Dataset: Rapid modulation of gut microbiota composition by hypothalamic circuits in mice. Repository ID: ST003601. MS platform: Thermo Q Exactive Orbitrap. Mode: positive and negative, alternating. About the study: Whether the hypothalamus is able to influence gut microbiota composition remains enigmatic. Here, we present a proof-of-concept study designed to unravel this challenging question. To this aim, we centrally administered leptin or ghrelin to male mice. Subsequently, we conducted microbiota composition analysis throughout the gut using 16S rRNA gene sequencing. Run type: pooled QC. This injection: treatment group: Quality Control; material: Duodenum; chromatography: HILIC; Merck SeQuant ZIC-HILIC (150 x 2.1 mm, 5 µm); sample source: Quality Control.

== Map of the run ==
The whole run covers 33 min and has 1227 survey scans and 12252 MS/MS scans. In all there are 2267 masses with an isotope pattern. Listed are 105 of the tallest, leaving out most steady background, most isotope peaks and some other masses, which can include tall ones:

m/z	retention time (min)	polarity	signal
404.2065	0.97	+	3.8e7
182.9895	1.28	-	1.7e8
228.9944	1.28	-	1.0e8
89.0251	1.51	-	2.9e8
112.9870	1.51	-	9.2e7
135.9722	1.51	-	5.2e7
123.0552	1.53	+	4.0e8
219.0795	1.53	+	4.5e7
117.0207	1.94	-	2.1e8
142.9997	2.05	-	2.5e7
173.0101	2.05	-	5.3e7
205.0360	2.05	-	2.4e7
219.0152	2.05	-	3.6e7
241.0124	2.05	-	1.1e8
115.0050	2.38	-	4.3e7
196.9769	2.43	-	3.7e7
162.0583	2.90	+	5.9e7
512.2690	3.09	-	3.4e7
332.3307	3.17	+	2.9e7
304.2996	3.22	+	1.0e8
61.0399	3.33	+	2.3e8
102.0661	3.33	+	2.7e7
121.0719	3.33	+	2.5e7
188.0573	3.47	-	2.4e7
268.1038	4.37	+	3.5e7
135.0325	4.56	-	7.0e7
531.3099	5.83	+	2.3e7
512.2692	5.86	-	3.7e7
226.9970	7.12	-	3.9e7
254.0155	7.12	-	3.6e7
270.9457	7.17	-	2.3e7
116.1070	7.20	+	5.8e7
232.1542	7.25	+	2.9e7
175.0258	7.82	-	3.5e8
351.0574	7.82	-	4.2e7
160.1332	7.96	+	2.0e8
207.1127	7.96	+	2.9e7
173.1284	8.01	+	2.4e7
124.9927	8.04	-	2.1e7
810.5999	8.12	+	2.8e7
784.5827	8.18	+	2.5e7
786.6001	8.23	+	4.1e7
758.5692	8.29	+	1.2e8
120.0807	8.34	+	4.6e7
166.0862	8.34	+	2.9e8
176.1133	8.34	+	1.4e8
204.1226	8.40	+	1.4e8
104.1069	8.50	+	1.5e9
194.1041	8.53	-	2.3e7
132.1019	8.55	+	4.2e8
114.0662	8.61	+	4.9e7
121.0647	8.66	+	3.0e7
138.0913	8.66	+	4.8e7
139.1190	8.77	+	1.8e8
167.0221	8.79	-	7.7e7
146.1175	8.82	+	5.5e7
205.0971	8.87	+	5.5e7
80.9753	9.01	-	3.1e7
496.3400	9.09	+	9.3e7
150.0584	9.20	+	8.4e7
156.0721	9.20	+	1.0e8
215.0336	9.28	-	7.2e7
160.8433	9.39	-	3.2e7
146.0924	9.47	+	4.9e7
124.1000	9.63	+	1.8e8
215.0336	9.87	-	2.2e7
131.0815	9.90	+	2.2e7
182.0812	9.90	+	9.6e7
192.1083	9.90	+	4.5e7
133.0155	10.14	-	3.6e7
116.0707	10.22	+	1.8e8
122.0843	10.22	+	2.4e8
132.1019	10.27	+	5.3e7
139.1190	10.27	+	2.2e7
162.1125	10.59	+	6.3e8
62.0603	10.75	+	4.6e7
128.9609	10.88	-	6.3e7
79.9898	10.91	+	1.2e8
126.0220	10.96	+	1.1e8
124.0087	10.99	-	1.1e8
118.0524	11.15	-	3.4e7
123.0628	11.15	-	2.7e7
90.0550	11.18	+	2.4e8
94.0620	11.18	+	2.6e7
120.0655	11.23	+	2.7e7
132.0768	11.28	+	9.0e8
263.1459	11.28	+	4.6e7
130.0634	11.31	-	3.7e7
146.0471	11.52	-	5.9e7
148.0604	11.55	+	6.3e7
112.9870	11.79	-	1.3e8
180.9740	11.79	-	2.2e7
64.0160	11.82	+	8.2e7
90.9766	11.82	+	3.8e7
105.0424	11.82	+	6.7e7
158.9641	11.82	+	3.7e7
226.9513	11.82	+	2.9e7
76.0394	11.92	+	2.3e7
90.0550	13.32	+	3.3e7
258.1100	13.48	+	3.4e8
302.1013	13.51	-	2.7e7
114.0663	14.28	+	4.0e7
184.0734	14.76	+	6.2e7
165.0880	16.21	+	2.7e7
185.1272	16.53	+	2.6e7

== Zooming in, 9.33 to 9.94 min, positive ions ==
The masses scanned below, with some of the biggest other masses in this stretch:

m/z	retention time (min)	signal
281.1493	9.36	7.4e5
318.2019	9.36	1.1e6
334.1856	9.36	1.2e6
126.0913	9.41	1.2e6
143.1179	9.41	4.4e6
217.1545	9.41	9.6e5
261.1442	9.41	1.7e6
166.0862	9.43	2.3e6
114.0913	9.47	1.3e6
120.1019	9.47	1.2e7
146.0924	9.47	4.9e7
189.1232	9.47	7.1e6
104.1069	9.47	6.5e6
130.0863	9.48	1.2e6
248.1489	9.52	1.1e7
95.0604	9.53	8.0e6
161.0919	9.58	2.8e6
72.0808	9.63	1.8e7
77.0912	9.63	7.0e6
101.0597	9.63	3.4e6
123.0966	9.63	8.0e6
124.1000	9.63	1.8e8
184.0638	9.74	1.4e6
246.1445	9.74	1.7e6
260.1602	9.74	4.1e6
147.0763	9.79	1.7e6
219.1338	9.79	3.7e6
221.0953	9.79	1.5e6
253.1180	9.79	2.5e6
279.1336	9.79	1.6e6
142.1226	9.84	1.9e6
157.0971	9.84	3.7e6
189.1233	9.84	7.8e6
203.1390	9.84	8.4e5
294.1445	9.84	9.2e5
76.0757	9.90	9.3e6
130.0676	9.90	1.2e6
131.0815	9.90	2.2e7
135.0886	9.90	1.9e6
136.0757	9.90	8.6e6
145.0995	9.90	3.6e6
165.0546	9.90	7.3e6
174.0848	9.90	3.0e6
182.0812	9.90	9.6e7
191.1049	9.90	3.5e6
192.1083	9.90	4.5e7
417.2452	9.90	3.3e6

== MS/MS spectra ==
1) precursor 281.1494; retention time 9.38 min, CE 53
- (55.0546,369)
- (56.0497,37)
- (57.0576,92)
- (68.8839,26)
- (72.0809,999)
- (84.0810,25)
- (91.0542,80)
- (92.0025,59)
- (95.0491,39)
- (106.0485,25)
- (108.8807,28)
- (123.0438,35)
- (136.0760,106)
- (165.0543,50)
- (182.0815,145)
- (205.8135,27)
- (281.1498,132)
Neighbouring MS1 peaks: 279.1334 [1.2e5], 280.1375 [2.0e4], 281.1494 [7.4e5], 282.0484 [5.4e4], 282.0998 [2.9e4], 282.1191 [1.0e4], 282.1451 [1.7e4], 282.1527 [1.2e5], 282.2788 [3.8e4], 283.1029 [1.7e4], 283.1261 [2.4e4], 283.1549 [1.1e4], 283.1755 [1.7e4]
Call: Val-Tyr, C14H20N2O4, [M+H]+, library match (level 2). SMILES CC(C)C(N)C(=O)NC(Cc1ccc(O)cc1)C(=O)O

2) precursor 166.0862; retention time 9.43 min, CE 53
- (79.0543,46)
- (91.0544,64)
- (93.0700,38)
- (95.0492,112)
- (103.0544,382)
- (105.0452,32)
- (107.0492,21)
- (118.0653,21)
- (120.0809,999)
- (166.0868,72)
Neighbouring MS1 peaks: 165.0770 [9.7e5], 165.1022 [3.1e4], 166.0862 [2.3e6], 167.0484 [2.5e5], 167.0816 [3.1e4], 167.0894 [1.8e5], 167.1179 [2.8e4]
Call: Phenylalanine, C9H11NO2, [M+H]+, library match (level 2). SMILES NC(Cc1ccccc1)C(=O)O. Belongs to Carboxylic acids and derivatives.

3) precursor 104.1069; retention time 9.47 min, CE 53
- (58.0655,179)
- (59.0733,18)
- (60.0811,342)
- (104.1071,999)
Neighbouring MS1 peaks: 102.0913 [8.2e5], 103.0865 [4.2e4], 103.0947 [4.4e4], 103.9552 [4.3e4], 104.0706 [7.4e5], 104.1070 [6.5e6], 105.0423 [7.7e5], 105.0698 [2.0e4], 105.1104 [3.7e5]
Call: [M]+ of C5H14NO: Choline, C[N+](C)(C)CCO. (p = 0.92). Class: Organonitrogen compounds.
Ranked candidates for C5H14NO [M]+: Choline, C[N+](C)(C)CCO, p=92% | something else, p=8%

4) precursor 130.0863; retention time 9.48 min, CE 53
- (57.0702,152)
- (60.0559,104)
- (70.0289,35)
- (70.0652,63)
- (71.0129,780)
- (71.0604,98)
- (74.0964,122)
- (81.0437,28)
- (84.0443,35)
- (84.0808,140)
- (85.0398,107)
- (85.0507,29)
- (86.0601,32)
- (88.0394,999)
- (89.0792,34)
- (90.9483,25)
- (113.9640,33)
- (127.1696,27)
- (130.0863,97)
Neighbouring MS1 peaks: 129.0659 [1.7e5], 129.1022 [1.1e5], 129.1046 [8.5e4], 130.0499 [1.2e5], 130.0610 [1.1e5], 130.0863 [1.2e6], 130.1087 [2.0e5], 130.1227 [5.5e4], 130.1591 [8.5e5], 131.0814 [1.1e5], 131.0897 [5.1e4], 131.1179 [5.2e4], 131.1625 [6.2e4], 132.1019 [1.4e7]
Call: Ion C6H12NO2+, likely [M+H]+ of C6H11NO2; structure open. (p = 0.94).
Ranked candidates for C6H11NO2 [M+H]+: CC(C)NC(=O)C=CO (in silico), p=9% | 3-propoxyprop-2-enamide, CCCOC=CC(N)=O, p=3% | 3-hydroxy-N-propylprop-2-enamide, CCCNC(=O)C=CO, p=3% | something else, p=85%

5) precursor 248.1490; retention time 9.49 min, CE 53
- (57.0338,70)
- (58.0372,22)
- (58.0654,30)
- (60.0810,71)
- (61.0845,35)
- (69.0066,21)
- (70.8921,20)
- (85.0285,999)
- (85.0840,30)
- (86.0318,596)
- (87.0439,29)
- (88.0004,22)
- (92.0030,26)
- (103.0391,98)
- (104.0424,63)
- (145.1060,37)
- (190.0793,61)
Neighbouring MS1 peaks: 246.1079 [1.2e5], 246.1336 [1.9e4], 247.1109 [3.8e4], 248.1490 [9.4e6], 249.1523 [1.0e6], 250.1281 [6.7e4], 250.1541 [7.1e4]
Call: [M+H]+ of CAR 4:0;O, C11H21NO5 (rule-based lipid annotation). The places of the oxygens and of any double bond are not determined.

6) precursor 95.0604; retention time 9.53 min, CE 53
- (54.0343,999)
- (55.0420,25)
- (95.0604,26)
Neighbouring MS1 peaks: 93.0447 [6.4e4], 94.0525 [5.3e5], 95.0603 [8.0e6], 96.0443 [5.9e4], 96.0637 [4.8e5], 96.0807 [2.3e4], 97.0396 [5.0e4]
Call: Ion formula C5H7N2+; adduct and structure open. (p = 1.00)

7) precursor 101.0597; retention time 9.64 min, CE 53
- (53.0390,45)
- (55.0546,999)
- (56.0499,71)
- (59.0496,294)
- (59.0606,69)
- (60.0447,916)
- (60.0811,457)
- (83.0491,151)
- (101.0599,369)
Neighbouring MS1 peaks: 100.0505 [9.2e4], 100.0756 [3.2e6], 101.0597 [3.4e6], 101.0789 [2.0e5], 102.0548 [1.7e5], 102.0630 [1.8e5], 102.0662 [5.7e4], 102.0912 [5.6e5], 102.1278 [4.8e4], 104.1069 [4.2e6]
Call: Ion C5H9O2+, likely [M+H]+ of C5H8O2; structure open. (p = 0.99).
Ranked candidates for C5H8O2 [M+H]+: 5-valerolactone, O=C1CCCCO1, p=38% | 4-pentenoic acid, C=CCCC(=O)O, p=12% | Gamma-Valerolactone, CC1CCC(=O)O1, p=7% | something else, p=43%

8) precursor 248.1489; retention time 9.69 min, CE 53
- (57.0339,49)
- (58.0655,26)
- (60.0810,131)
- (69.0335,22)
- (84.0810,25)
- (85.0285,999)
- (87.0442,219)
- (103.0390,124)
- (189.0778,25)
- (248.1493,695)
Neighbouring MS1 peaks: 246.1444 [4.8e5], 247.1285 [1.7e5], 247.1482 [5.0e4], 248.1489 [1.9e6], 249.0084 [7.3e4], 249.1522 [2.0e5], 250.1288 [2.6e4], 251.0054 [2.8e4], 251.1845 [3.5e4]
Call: Lipid: CAR 4:0;O (C11H21NO5, [M+H]+).

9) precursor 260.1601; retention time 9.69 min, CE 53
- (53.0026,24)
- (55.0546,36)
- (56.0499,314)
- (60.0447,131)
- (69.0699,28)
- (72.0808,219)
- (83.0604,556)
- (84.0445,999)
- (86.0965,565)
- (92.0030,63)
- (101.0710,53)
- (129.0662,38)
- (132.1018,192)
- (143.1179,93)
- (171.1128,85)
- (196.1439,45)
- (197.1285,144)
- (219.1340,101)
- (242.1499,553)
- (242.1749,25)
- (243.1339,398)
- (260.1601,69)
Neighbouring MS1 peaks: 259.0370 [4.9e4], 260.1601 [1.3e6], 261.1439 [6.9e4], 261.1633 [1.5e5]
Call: Ion C11H22N3O4+, likely [M+H]+ of C11H21N3O4; structure open. (p = 0.95). Class: Carboxylic acids and derivatives.
Ranked candidates for C11H21N3O4 [M+H]+: Gln-Ile, CCC(C)C(NC(=O)C(N)CCC(N)=O)C(=O)O, p=10% | Gln-Leu, CC(C)CC(NC(=O)C(N)CCC(N)=O)C(=O)O, p=6% | something else, p=84%

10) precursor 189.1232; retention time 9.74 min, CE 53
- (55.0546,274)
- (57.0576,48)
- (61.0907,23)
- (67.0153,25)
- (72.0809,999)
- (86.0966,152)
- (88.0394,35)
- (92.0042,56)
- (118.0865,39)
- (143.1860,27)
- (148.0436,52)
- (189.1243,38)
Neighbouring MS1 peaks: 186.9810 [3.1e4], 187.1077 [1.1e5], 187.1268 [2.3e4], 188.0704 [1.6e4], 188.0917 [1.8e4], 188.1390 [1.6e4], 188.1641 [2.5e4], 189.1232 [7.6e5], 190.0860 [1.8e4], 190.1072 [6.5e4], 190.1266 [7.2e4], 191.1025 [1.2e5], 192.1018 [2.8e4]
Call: Ion C8H17N2O3+, likely [M+H]+ of C8H16N2O3; structure open. (p = 0.97).
Ranked candidates for C8H16N2O3 [M+H]+: Val-L-Ala, CC(NC(=O)C(N)C(C)C)C(=O)O, p=29% | something else, p=71%

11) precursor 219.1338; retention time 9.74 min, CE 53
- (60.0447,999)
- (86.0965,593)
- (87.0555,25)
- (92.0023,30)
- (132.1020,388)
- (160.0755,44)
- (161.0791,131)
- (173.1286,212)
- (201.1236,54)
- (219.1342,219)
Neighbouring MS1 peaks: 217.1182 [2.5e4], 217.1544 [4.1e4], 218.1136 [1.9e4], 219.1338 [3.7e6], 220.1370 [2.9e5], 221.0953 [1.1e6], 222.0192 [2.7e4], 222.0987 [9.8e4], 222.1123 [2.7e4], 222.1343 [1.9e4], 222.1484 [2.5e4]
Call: Comes out with scan 9, which has this ion among its fragments, so it may be a piece broken off in the ion source. Without that clue: Putatively Serylleucine (C9H18N2O4, [M+H]+): CC(C)CC(NC(=O)C(N)CO)C(=O)O Regioisomers cannot be ruled out by MS2. (Carboxylic acids and derivatives)

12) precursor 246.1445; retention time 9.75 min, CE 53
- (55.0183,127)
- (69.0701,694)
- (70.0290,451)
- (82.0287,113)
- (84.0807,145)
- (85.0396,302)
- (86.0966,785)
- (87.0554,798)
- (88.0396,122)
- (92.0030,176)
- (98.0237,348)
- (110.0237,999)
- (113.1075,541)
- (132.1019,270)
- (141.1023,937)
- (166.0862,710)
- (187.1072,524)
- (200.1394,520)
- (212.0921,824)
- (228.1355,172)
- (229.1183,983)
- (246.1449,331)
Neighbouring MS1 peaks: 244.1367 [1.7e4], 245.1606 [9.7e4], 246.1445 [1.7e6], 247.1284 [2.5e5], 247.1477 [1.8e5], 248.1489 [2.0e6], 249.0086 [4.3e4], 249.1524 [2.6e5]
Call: Ion C10H20N3O4+, likely [M+H]+ of C10H19N3O4; structure open. (p = 0.99). Class: Carboxylic acids and derivatives.
Ranked candidates for C10H19N3O4 [M+H]+: Asparaginyl-Isoleucine, CCC(C)C(NC(=O)C(N)CC(N)=O)C(=O)O, p=18% | Asn-Leu, CC(C)CC(NC(=O)C(N)CC(N)=O)C(=O)O, p=4% | something else, p=78%

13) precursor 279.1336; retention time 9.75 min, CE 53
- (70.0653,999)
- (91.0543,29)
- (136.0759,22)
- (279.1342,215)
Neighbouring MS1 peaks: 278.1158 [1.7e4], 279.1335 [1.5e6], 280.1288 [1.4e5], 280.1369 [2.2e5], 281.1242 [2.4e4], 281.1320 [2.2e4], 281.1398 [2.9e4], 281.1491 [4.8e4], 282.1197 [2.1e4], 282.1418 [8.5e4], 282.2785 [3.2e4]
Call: Ion C14H19N2O4+, likely [M+H]+ of C14H18N2O4; structure open. (p = 0.99).
Ranked candidates for C14H18N2O4 [M+H]+: prolyltyrosine, O=C(O)C(Cc1ccc(O)cc1)NC(=O)C1CCCN1, p=46% | something else, p=54%

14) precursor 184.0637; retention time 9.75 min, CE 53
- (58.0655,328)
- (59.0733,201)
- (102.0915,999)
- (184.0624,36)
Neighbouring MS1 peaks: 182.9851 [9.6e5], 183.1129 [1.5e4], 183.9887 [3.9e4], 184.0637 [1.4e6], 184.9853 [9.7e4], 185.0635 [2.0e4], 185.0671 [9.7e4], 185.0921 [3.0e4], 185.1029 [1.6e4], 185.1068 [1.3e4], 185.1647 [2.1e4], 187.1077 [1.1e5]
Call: Ion formula C5H14NO4S+; adduct and structure open. (p = 0.99)

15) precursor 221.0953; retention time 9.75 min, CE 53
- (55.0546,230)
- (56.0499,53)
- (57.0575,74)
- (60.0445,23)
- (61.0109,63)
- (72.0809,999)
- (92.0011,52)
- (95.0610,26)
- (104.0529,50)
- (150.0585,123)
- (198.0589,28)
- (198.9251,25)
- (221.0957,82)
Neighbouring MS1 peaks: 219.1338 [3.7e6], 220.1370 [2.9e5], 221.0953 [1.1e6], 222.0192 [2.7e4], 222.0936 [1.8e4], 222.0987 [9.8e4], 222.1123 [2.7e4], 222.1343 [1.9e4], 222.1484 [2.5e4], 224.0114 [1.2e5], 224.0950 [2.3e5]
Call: Ion C8H17N2O3S+, likely [M+H]+ of C8H16N2O3S; structure open. (p = 1.00). Class: Carboxylic acids and derivatives.
Ranked candidates for C8H16N2O3S [M+H]+: Val-Cys, CC(C)C(N)C(=O)NC(CS)C(=O)O, p=20% | something else, p=80%

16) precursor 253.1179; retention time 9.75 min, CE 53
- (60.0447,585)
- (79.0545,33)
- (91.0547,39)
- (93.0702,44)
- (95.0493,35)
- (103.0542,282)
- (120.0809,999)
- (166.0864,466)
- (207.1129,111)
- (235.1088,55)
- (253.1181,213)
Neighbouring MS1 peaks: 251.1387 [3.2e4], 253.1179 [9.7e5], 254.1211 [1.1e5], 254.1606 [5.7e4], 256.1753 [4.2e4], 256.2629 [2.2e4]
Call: [M+H]+ of C12H16N2O4: Ser-phe, NC(CO)C(=O)NC(Cc1ccccc1)C(=O)O, or an isomer much like it. (p = 0.91) Class: Carboxylic acids and derivatives.

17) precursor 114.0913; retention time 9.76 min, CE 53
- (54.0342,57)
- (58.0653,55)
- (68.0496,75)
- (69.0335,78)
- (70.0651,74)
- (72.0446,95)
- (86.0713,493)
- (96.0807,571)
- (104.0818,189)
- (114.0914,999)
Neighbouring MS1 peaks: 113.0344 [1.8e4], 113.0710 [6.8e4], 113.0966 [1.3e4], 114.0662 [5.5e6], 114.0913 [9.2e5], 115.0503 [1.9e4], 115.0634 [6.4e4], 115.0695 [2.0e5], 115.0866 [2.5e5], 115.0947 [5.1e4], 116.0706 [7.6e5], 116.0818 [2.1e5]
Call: Ion formula C6H12NO+; adduct and structure open. (p = 0.96)

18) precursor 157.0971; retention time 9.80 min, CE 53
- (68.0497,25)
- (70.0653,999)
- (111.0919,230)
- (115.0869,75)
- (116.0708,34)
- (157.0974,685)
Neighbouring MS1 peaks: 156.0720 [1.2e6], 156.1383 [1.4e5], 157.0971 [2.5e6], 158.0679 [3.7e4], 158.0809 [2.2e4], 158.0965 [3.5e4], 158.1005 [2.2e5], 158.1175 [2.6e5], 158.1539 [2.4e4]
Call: Ion C7H13N2O2+, likely [M+H]+ of C7H12N2O2; structure open. (p = 0.90). Class: Carboxylic acids and derivatives.
Ranked candidates for C7H12N2O2 [M+H]+: 4-Homoectoine, CC1=NCCCC(C(=O)O)N1, p=18% | something else, p=82%

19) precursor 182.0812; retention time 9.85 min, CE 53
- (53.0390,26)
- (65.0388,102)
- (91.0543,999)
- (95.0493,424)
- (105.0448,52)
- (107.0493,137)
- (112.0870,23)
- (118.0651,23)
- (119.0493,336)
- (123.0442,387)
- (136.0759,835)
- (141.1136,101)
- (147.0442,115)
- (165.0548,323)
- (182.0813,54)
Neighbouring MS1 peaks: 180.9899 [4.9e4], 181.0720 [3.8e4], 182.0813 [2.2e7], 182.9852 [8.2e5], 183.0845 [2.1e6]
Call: C9H11NO3, seen as [M+H]+. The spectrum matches Tyrosine, NC(Cc1ccc(O)cc1)C(=O)O (MSI level 2). A positional isomer or stereoisomer could give the same spectrum.

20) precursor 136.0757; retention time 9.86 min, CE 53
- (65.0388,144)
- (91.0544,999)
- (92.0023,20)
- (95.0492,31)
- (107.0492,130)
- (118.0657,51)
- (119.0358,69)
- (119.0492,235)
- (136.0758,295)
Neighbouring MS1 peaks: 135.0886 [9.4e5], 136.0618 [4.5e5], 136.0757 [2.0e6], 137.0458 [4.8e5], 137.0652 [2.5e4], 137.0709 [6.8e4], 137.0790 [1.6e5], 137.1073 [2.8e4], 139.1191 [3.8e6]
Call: Appears at about the same time as scan 19, which has this ion among its fragments, so it may be a piece formed before the scan. Going by this scan only: Ion formula C8H10NO+; adduct and structure open. (p = 1.00) Class: Phenols. Possibly formed in the source.

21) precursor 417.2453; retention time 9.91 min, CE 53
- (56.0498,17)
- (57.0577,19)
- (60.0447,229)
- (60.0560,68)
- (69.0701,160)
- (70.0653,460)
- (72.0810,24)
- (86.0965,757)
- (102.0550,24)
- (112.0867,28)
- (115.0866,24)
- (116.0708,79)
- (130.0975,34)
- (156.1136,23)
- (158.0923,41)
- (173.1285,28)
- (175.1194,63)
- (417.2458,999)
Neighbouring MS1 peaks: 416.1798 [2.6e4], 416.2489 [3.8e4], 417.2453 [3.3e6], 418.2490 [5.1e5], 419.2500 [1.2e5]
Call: Ion C17H33N6O6+, likely [M+H]+ of C17H32N6O6; structure open. (p = 0.98) Class: Polypeptides.

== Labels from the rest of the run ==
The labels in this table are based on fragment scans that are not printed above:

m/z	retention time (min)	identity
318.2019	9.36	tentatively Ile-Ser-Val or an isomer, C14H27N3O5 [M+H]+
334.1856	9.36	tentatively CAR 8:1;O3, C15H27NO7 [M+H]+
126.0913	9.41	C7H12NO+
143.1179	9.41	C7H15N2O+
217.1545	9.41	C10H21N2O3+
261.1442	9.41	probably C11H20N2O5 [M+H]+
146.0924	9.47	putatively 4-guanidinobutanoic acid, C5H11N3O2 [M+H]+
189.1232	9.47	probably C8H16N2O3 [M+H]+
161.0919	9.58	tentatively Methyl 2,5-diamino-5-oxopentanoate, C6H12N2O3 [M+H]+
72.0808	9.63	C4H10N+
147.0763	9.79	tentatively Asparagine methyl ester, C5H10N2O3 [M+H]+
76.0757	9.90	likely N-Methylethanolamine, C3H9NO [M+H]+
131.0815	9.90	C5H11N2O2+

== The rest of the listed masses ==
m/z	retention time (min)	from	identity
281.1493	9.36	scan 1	putatively Val-Tyr, C14H20N2O4 [M+H]+
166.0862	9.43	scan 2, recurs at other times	putatively Phenylalanine, C9H11NO2 [M+H]+ (perhaps background, or a peak's tail)
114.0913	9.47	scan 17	C6H12NO+
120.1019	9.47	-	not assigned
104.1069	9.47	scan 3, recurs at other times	Choline, C5H14NO [M]+ (perhaps background, or a peak's tail)
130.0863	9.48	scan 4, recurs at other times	probably C6H11NO2 [M+H]+ (perhaps background, or a peak's tail)
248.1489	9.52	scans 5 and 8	CAR 4:0;O, C11H21NO5 [M+H]+
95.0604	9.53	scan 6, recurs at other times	C5H7N2+ (perhaps background, or a peak's tail)
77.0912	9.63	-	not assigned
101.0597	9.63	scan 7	probably C5H8O2 [M+H]+
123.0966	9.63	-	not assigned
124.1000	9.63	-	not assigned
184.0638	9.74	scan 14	C5H14NO4S+
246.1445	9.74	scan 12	probably C10H19N3O4 [M+H]+
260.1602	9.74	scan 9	probably C11H21N3O4 [M+H]+
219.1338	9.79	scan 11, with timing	putatively Serylleucine or an isomer, C9H18N2O4 [M+H]+, though it may just be an in-source fragment of the molecule that gives 260.1602 (C11H21N3O4)
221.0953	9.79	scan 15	probably C8H16N2O3S [M+H]+
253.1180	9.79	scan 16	Ser-phe or an isomer, C12H16N2O4 [M+H]+
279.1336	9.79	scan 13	probably C14H18N2O4 [M+H]+
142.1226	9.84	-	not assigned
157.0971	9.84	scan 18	probably C7H12N2O2 [M+H]+
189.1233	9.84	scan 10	probably C8H16N2O3 [M+H]+
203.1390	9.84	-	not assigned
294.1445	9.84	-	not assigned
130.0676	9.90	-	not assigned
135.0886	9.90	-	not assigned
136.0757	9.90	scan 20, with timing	C8H10NO+, probably an in-source fragment of the molecule that gives 182.0812 (putatively Tyrosine)
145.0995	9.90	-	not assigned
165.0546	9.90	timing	probably [M+H-NH3]+ of the molecule that gives 182.0812 (putatively Tyrosine)
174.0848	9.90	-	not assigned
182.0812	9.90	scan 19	putatively Tyrosine, C9H11NO3 [M+H]+
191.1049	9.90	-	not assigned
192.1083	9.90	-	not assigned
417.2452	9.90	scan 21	probably C17H32N6O6 [M+H]+

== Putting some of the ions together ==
- At 9.90 min, 3 masses probably come from one molecule, putatively Tyrosine (C9H11NO3): 182.0812 [M+H]+, 165.0546 [M+H-NH3]+ and 136.0757 fragment.